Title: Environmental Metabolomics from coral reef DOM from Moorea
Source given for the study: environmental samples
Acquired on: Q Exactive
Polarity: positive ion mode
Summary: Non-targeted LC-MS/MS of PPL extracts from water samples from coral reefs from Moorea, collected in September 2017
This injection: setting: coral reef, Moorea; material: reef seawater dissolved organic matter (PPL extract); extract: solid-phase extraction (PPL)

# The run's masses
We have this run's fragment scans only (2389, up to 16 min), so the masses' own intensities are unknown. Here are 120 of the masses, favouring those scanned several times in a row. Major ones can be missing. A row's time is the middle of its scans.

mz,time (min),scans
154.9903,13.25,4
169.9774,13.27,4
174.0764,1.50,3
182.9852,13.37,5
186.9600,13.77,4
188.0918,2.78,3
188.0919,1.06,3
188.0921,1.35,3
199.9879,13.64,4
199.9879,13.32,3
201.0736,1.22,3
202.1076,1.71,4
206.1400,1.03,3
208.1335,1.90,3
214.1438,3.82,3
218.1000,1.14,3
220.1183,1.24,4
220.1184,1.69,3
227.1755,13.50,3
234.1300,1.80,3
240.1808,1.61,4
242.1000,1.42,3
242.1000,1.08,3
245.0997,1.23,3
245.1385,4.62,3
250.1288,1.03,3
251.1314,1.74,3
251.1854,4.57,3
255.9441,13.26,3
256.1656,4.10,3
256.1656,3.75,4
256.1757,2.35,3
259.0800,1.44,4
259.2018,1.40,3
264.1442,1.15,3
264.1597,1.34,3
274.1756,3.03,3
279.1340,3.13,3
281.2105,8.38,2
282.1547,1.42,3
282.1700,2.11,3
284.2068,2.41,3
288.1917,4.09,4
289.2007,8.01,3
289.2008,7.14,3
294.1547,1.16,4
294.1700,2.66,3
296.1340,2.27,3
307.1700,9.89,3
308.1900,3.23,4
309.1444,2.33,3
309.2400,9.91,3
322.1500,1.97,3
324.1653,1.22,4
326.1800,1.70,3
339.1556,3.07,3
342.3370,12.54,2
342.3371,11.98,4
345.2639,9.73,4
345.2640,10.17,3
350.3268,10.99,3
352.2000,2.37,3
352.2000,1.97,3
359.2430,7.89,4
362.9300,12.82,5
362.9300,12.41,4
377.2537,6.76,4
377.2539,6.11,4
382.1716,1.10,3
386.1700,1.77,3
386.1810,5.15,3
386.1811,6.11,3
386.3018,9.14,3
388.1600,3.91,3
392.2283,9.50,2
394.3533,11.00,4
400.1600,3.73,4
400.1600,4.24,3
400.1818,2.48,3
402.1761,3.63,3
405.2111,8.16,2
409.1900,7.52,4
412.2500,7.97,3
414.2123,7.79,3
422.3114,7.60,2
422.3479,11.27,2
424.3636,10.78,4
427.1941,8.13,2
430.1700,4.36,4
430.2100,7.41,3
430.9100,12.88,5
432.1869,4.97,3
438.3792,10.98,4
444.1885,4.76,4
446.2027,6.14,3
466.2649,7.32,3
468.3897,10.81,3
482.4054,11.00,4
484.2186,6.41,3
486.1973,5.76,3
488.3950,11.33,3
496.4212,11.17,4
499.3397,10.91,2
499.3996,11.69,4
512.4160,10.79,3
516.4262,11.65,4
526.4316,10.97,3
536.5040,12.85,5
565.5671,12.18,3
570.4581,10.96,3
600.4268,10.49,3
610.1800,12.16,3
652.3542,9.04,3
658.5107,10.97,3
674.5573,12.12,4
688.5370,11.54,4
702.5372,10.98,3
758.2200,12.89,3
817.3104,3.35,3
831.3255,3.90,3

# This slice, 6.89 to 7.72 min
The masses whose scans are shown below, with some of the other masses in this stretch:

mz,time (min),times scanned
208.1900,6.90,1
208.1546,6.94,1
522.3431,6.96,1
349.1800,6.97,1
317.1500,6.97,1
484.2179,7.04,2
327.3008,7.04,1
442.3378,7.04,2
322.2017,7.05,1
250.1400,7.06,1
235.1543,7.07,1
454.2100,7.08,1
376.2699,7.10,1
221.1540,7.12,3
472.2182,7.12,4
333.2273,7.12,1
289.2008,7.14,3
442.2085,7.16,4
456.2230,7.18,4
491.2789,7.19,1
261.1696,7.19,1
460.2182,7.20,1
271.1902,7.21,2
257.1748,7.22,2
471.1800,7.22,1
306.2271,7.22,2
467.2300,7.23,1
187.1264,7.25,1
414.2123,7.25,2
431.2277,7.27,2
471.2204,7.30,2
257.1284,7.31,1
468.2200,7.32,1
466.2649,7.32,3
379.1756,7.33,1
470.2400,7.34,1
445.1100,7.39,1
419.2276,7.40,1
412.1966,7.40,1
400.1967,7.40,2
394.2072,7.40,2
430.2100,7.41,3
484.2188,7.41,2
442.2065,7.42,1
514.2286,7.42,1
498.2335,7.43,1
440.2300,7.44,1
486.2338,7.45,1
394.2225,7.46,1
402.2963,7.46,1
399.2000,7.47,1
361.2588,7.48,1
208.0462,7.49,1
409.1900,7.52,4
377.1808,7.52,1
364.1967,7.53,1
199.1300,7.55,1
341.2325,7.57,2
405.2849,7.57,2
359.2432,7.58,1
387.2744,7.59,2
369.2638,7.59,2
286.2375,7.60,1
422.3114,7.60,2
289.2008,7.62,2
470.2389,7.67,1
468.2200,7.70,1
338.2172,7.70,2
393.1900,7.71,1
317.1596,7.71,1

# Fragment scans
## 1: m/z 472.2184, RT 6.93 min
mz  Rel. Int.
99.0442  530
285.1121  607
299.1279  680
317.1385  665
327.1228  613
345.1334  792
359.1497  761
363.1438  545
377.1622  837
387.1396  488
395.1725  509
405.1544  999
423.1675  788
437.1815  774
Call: Likely formula C22H30O10 ([M+NH4]+, ion C22H34NO10+).
Annotated peaks: 437.1815 = C22H29O9+; 405.1544 = C21H25O8+; 363.1438 = C19H23O7+; 359.1497 = C20H23O6+; 345.1334 = C19H21O6+; 327.1228 = C19H19O5+; 99.0442 = C5H7O2+

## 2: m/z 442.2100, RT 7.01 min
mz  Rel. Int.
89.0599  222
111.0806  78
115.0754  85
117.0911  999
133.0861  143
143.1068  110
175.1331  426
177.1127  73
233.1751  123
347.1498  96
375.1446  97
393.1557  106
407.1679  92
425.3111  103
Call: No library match. No confident formula. By mass alone: 143.1068 C8H15O2+, 133.0861 C6H13O3+, 117.0911 C6H13O2+, 115.0754 C6H11O2+, 111.0806 C7H11O+, 89.0599 C4H9O2+. Commonly read as 89.0599 (polyethylene glycol unit), though other structures fit.

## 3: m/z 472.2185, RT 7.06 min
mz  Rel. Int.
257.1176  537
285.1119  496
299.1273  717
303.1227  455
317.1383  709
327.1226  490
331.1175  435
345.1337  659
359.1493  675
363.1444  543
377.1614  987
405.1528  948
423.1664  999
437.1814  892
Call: Likely formula C22H30O10 ([M+NH4]+, ion C22H34NO10+).

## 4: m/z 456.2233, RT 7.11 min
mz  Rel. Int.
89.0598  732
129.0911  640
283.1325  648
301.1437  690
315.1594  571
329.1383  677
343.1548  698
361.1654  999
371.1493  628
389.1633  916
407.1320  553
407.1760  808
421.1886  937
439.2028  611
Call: Likely formula C22H30O9 ([M+NH4]+, ion C22H34NO9+).

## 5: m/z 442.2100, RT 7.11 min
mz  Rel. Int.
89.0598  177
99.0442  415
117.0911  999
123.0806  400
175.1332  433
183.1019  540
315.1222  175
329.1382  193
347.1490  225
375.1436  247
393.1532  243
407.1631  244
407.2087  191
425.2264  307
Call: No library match. No confident formula. By mass alone: 123.0806 C8H11O+, 117.0911 C6H13O2+, 99.0442 C5H7O2+, 89.0598 C4H9O2+. Commonly read as 89.0598 (polyethylene glycol unit), though other structures fit.

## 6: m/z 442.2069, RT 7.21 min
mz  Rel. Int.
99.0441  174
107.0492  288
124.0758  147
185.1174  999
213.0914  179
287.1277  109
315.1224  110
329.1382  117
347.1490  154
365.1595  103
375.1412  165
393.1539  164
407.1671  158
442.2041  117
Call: Likely formula C21H28O9 ([M+NH4]+, ion C21H32NO9+).
Annotated peaks: 442.2041 = C21H32NO9+ (precursor); 393.1539 = C20H25O8+; 365.1595 = C19H25O7+; 347.1490 = C19H23O6+; 329.1382 = C19H21O5+; 315.1224 = C18H19O5+; 213.0914 = C14H13O2+; 185.1174 = C10H17O3+; 107.0492 = C7H7O+; 99.0441 = C5H7O2+

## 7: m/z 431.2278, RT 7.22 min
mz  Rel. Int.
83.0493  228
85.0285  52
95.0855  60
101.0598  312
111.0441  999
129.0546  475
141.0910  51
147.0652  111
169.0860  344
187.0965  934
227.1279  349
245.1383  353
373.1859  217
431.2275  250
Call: Likely formula C21H34O9 ([M+H]+, ion C21H35O9+).
Annotated peaks: 431.2275 = C21H35O9+ (precursor); 373.1859 = C18H29O8+; 245.1383 = C12H21O5+; 227.1279 = C12H19O4+; 187.0965 = C9H15O4+; 169.0860 = C9H13O3+; 147.0652 = C6H11O4+; 141.0910 = C8H13O2+; 129.0546 = C6H9O3+; 111.0441 = C6H7O2+; 101.0598 = C5H9O2+; 95.0855 = C7H11+; 85.0285 = C4H5O2+; 83.0493 = C5H7O+

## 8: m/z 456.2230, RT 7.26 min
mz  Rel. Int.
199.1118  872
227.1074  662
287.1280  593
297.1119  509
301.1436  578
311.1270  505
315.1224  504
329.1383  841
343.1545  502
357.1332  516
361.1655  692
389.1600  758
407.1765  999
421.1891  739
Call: Ion formula C22H34NO9+; adduct and structure open.
Annotated peaks: 389.1600 = C21H25O7+; 361.1655 = C20H25O6+; 357.1332 = C20H21O6+; 343.1545 = C20H23O5+; 329.1383 = C19H21O5+; 311.1270 = C19H19O4+; 227.1074 = C15H15O2+; 199.1118 = C14H15O+

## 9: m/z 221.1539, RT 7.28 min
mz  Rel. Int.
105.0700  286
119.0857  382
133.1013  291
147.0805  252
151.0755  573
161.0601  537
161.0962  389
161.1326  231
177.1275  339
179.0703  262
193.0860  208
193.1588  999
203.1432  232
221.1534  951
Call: Ion formula C14H21O2+; adduct and structure open.
Annotated peaks: 221.1534 = C14H21O2+ (precursor); 203.1432 = C14H19O+; 193.1588 = C13H21O+; 177.1275 = C12H17O+; 161.1326 = C12H17+; 161.0962 = C11H13O+; 151.0755 = C9H11O2+; 147.0805 = C10H11O+; 133.1013 = C10H13+; 119.0857 = C9H11+; 105.0700 = C8H9+

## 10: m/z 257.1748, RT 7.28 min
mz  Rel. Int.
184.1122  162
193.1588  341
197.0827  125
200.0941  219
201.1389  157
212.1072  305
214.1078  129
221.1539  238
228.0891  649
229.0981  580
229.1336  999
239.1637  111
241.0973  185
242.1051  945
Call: Ion formula C14H25O4+; adduct and structure open. This scan alone may not settle the call. Much of the strong signal is not assigned to this ion.

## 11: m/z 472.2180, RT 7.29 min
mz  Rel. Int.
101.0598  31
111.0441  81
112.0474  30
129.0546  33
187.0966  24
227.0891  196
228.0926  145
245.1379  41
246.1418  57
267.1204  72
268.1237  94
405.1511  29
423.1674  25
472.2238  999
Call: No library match. No confident formula. By mass alone: 129.0546 C6H9O3+, 111.0441 C6H7O2+, 101.0598 C5H9O2+.

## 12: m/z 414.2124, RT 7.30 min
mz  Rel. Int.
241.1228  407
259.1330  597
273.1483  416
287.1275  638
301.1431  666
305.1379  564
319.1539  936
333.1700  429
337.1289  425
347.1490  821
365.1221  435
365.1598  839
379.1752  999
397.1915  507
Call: Likely formula C20H28O8 ([M+NH4]+, ion C20H32NO8+).
Annotated peaks: 379.1752 = C20H27O7+; 365.1598 = C19H25O7+; 347.1490 = C19H23O6+; 337.1289 = C17H21O7+; 333.1700 = C19H25O5+; 319.1539 = C18H23O5+; 305.1379 = C17H21O5+; 301.1431 = C18H21O4+; 287.1275 = C17H19O4+; 273.1483 = C17H21O3+

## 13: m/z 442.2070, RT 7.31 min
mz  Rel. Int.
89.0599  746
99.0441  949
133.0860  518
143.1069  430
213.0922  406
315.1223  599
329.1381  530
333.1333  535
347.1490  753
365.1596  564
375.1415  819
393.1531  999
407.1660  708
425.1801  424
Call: Ion formula C21H32NO9+; adduct and structure open.
Annotated peaks: 425.1801 = C21H29O9+; 365.1596 = C19H25O7+; 347.1490 = C19H23O6+; 333.1333 = C18H21O6+; 329.1381 = C19H21O5+; 315.1223 = C18H19O5+; 143.1069 = C8H15O2+; 133.0860 = C6H13O3+; 99.0441 = C5H7O2+; 89.0599 = C4H9O2+

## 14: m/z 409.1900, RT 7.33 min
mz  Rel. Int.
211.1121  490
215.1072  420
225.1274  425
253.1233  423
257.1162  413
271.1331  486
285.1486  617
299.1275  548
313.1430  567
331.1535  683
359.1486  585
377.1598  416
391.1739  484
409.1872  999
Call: Probably not a sample metabolite as such: calcium adduct ion, CaC17H36NO5Cl+.

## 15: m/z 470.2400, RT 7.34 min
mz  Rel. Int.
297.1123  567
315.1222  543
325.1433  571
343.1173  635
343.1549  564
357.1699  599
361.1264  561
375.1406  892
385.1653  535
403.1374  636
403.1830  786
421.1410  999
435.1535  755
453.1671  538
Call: Ion formula C23H36NO9+; adduct and structure open.

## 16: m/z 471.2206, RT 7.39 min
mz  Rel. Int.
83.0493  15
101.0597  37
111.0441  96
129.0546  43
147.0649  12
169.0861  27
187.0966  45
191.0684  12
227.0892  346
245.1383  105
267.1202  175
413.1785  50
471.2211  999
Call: Likely formula C21H36O10 ([M+Na]+, ion C21H36NaO10+).
Annotated peaks: 471.2211 = C21H36NaO10+ (precursor); 413.1785 = C18H30NaO9+; 267.1202 = C12H20NaO5+; 245.1383 = C12H21O5+; 227.0892 = C9H16NaO5+; 187.0966 = C9H15O4+; 169.0861 = C9H13O3+; 129.0546 = C6H9O3+; 111.0441 = C6H7O2+; 101.0597 = C5H9O2+; 83.0493 = C5H7O+

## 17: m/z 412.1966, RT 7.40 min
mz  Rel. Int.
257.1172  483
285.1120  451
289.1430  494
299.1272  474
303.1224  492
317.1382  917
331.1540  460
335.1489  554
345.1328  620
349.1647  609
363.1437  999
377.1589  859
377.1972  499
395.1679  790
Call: Likely formula C20H26O8 ([M+NH4]+, ion C20H30NO8+).
Annotated peaks: 377.1589 = C20H25O7+; 363.1437 = C19H23O7+; 349.1647 = C19H25O6+; 345.1328 = C19H21O6+; 335.1489 = C18H23O6+; 331.1540 = C19H23O5+; 317.1382 = C18H21O5+; 303.1224 = C17H19O5+; 299.1272 = C18H19O4+; 289.1430 = C17H21O4+; 285.1120 = C17H17O4+

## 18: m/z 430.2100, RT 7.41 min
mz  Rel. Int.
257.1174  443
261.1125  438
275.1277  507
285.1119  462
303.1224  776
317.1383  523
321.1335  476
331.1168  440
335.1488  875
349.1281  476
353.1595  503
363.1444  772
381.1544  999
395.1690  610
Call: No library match. No confident formula.

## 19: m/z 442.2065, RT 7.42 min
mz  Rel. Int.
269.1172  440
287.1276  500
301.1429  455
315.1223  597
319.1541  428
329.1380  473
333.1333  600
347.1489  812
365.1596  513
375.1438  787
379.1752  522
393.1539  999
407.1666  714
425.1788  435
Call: Likely formula C21H28O9 ([M+NH4]+, ion C21H32NO9+).
Annotated peaks: 393.1539 = C20H25O8+; 379.1752 = C20H27O7+; 375.1438 = C20H23O7+; 365.1596 = C19H25O7+; 347.1489 = C19H23O6+; 333.1333 = C18H21O6+; 329.1380 = C19H21O5+; 319.1541 = C18H23O5+; 315.1223 = C18H19O5+; 301.1429 = C18H21O4+

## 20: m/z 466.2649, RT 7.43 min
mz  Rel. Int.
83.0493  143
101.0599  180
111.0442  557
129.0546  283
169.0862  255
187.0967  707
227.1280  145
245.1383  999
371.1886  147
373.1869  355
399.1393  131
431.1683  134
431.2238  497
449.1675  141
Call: Elutes with scan 16, and together they fit one molecule, C21H36O10, as [M+Na]+ there and [M+NH4]+ here. That would make the ion C21H40NO10+.
Annotated peaks: 373.1869 = C18H29O8+; 245.1383 = C12H21O5+; 227.1280 = C12H19O4+; 187.0967 = C9H15O4+; 169.0862 = C9H13O3+; 129.0546 = C6H9O3+; 111.0442 = C6H7O2+; 101.0599 = C5H9O2+; 83.0493 = C5H7O+

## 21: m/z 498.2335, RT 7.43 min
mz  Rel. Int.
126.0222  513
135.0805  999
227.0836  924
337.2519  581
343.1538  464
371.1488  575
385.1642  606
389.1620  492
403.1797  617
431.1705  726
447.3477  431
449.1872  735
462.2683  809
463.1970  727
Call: Ion formula C24H36NO10+; adduct and structure open. This scan alone may not settle the call.

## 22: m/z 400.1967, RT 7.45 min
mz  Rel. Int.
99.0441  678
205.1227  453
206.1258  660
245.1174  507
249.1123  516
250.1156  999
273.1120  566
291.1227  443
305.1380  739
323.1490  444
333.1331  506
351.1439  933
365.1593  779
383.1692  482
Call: Ion formula C19H30NO8+; adduct and structure open.
Annotated peaks: 383.1692 = C19H27O8+; 365.1593 = C19H25O7+; 351.1439 = C18H23O7+; 333.1331 = C18H21O6+; 323.1490 = C17H23O6+; 305.1380 = C17H21O5+; 291.1227 = C16H19O5+; 273.1120 = C16H17O4+; 249.1123 = C14H17O4+; 205.1227 = C13H17O2+; 99.0441 = C5H7O2+

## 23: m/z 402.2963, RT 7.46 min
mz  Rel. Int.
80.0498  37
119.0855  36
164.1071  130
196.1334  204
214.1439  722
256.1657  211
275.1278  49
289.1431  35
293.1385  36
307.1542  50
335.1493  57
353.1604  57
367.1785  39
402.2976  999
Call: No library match. Ranked ion formulas (unconfirmed): C20H40N3O5+ 0.11. By mass alone: 164.1071 C10H14NO+, 80.0498 C5H6N+.

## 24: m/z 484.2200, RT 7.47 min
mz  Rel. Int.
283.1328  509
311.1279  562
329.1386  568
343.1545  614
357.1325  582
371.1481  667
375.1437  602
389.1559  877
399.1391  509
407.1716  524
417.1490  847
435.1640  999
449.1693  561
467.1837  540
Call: Likely formula C23H30O10 ([M+NH4]+, ion C23H34NO10+).
Annotated peaks: 435.1640 = C22H27O9+; 407.1716 = C21H27O8+; 375.1437 = C20H23O7+; 371.1481 = C21H23O6+; 357.1325 = C20H21O6+; 343.1545 = C20H23O5+

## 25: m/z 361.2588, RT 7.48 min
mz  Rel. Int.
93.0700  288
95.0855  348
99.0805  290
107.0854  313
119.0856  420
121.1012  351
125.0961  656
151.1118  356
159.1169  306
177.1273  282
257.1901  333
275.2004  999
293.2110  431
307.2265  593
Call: Likely formula C19H36O6 ([M+H]+, ion C19H37O6+). Likely class: Fatty Acyls.
Annotated peaks: 307.2265 = C19H31O3+; 293.2110 = C18H29O3+; 275.2004 = C18H27O2+; 257.1901 = C18H25O+; 177.1273 = C12H17O+; 159.1169 = C12H15+; 151.1118 = C10H15O+; 125.0961 = C8H13O+; 121.1012 = C9H13+; 119.0856 = C9H11+; 107.0854 = C8H11+; 99.0805 = C6H11O+; 95.0855 = C7H11+; 93.0700 = C7H9+

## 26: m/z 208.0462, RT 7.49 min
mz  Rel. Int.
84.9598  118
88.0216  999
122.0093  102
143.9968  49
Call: Likely formula C7H13NO2S2 ([M+H]+, ion C7H14NO2S2+).
Annotated peaks: 122.0093 = C3H8NS2+; 88.0216 = C3H6NS+
Ranked candidates for C7H13NO2S2 [M+H]+: 0.28 methyl 3-(dimethylcarbamothioylsulfanyl)propanoate, COC(=O)CCSC(=S)N(C)C; 0.07 CC(CC(=O)O)SC(=S)N(C)C (in silico); 0.65 not listed

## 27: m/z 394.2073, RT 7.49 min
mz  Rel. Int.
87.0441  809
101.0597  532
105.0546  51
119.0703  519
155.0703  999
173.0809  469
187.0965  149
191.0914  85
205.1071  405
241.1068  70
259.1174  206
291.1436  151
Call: Likely formula C17H28O9 ([M+NH4]+, ion C17H32NO9+). Likely class: Carboxylic acids and derivatives.
Annotated peaks: 291.1436 = C13H23O7+; 259.1174 = C12H19O6+; 205.1071 = C9H17O5+; 191.0914 = C8H15O5+; 187.0965 = C9H15O4+; 173.0809 = C8H13O4+; 155.0703 = C8H11O3+; 119.0703 = C5H11O3+; 105.0546 = C4H9O3+; 101.0597 = C5H9O2+; 87.0441 = C4H7O2+
Ranked candidates for C17H28O9 [M+NH4]+: 0.18 COC(=O)CC(C)OC(=O)CC(C)OC(=O)CC(C)OC(=O)CC(C)O (in silico); 0.82 not listed

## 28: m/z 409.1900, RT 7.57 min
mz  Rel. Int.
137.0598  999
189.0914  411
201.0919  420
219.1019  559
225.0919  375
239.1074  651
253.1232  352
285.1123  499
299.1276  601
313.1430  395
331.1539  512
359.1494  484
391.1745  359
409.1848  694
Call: Probably not a sample metabolite as such: calcium adduct ion, CaC18H31N3O5+.

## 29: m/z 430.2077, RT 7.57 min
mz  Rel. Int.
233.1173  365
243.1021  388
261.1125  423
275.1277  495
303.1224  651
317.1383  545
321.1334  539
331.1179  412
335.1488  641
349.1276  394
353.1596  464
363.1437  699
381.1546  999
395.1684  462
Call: Likely formula C20H28O9 ([M+NH4]+, ion C20H32NO9+).
Annotated peaks: 381.1546 = C19H25O8+; 363.1437 = C19H23O7+; 353.1596 = C18H25O7+; 349.1276 = C18H21O7+; 335.1488 = C18H23O6+; 331.1179 = C18H19O6+; 321.1334 = C17H21O6+; 317.1383 = C18H21O5+; 303.1224 = C17H19O5+; 233.1173 = C14H17O3+

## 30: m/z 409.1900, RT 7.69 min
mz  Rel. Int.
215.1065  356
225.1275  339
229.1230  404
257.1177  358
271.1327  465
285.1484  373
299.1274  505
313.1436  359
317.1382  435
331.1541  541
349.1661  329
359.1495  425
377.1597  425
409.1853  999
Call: Probably not a sample metabolite as such: calcium adduct ion, CaC17H36NO5Cl+.

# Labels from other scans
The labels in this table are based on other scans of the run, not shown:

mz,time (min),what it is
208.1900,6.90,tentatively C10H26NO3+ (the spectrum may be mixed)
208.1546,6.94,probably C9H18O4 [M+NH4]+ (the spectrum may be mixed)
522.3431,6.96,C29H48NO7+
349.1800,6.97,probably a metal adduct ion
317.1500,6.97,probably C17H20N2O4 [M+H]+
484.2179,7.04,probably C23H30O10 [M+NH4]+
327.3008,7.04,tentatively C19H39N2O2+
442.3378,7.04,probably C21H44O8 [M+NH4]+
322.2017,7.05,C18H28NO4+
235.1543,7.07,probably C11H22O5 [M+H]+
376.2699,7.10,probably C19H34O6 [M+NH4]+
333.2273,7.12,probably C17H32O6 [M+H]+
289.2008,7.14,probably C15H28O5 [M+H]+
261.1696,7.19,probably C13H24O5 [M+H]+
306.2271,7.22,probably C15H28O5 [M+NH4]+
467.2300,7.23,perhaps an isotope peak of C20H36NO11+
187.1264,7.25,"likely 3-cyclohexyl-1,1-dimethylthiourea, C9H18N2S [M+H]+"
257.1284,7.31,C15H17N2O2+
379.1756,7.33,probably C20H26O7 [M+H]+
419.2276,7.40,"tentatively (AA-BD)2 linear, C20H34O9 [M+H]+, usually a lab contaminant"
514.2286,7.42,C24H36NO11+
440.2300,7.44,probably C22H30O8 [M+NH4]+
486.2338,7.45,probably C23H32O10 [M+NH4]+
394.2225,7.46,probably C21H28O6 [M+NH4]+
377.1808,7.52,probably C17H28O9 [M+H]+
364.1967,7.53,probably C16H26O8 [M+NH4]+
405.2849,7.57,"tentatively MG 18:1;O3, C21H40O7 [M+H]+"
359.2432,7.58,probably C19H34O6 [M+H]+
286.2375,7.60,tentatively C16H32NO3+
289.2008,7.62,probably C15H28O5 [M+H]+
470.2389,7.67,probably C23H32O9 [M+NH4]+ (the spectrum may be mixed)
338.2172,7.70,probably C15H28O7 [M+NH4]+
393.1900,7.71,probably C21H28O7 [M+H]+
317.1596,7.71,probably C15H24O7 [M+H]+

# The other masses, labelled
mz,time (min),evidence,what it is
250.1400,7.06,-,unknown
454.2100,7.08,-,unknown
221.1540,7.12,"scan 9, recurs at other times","C14H21O2+ (perhaps background, or a peak's tail)"
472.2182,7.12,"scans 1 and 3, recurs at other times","probably C22H30O10 [M+NH4]+ (perhaps background, or a peak's tail)"
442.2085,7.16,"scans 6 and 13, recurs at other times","probably C21H28O9 [M+NH4]+ (perhaps background, or a peak's tail)"
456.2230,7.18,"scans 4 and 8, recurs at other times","probably C22H30O9 [M+NH4]+ (perhaps background, or a peak's tail)"
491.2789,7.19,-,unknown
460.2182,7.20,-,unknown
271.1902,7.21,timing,probably [M+H-H2O]+ of the molecule that gives 289.2008 (C15H28O5)
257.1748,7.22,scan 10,probably C14H25O4+ (the spectrum may be mixed)
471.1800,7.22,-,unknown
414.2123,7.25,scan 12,probably C20H28O8 [M+NH4]+
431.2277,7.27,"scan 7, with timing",probably [M+H-H2O]+ of the molecule that gives 466.2649 (C21H36O10)
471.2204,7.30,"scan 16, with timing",probably [M+Na]+ of the molecule that gives 466.2649 (C21H36O10)
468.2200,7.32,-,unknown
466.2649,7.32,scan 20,probably C21H36O10 [M+NH4]+
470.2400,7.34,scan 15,probably C23H36NO9+
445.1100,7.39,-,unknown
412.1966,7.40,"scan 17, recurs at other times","probably C20H26O8 [M+NH4]+ (perhaps background, or a peak's tail)"
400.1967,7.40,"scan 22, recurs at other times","C19H30NO8+ (perhaps background, or a peak's tail)"
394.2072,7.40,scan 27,probably C17H28O9 [M+NH4]+
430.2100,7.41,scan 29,probably C20H28O9 [M+NH4]+
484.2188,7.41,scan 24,probably C23H30O10 [M+NH4]+
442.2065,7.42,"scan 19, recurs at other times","probably C21H28O9 [M+NH4]+ (perhaps background, or a peak's tail)"
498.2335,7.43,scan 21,probably C24H36NO10+
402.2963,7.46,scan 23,unknown
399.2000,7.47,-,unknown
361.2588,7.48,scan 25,probably C19H36O6 [M+H]+
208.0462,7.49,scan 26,probably C7H13NO2S2 [M+H]+
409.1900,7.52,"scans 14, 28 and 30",probably a calcium adduct ion
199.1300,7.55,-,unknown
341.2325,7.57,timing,probably [M+H-H2O]+ of the molecule that gives 359.2432 (C19H34O6)
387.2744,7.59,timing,probably [M+H-H2O]+ of the molecule that gives 405.2849 (tentatively MG 18:1;O3)
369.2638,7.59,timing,probably [M+H-2H2O]+ of the molecule that gives 405.2849 (tentatively MG 18:1;O3)
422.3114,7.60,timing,probably [M+NH4]+ of the molecule that gives 405.2849 (tentatively MG 18:1;O3)
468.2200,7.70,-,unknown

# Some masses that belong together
- At 7.14 min, 2 masses probably come from one molecule, C15H28O5: 289.2008 [M+H]+ and 271.1902 [M+H-H2O]+.
- At 7.32 min, 3 masses probably come from one molecule, C21H36O10: 466.2649 [M+NH4]+, 471.2204 [M+Na]+ and 431.2277 [M+H-H2O]+.
- At 7.57 min, 4 masses probably come from one molecule, tentatively MG 18:1;O3 (C21H40O7): 405.2849 [M+H]+, 422.3114 [M+NH4]+, 387.2744 [M+H-H2O]+ and 369.2638 [M+H-2H2O]+.
- At 7.58 min, 2 masses probably come from one molecule, C19H34O6: 359.2432 [M+H]+ and 341.2325 [M+H-H2O]+.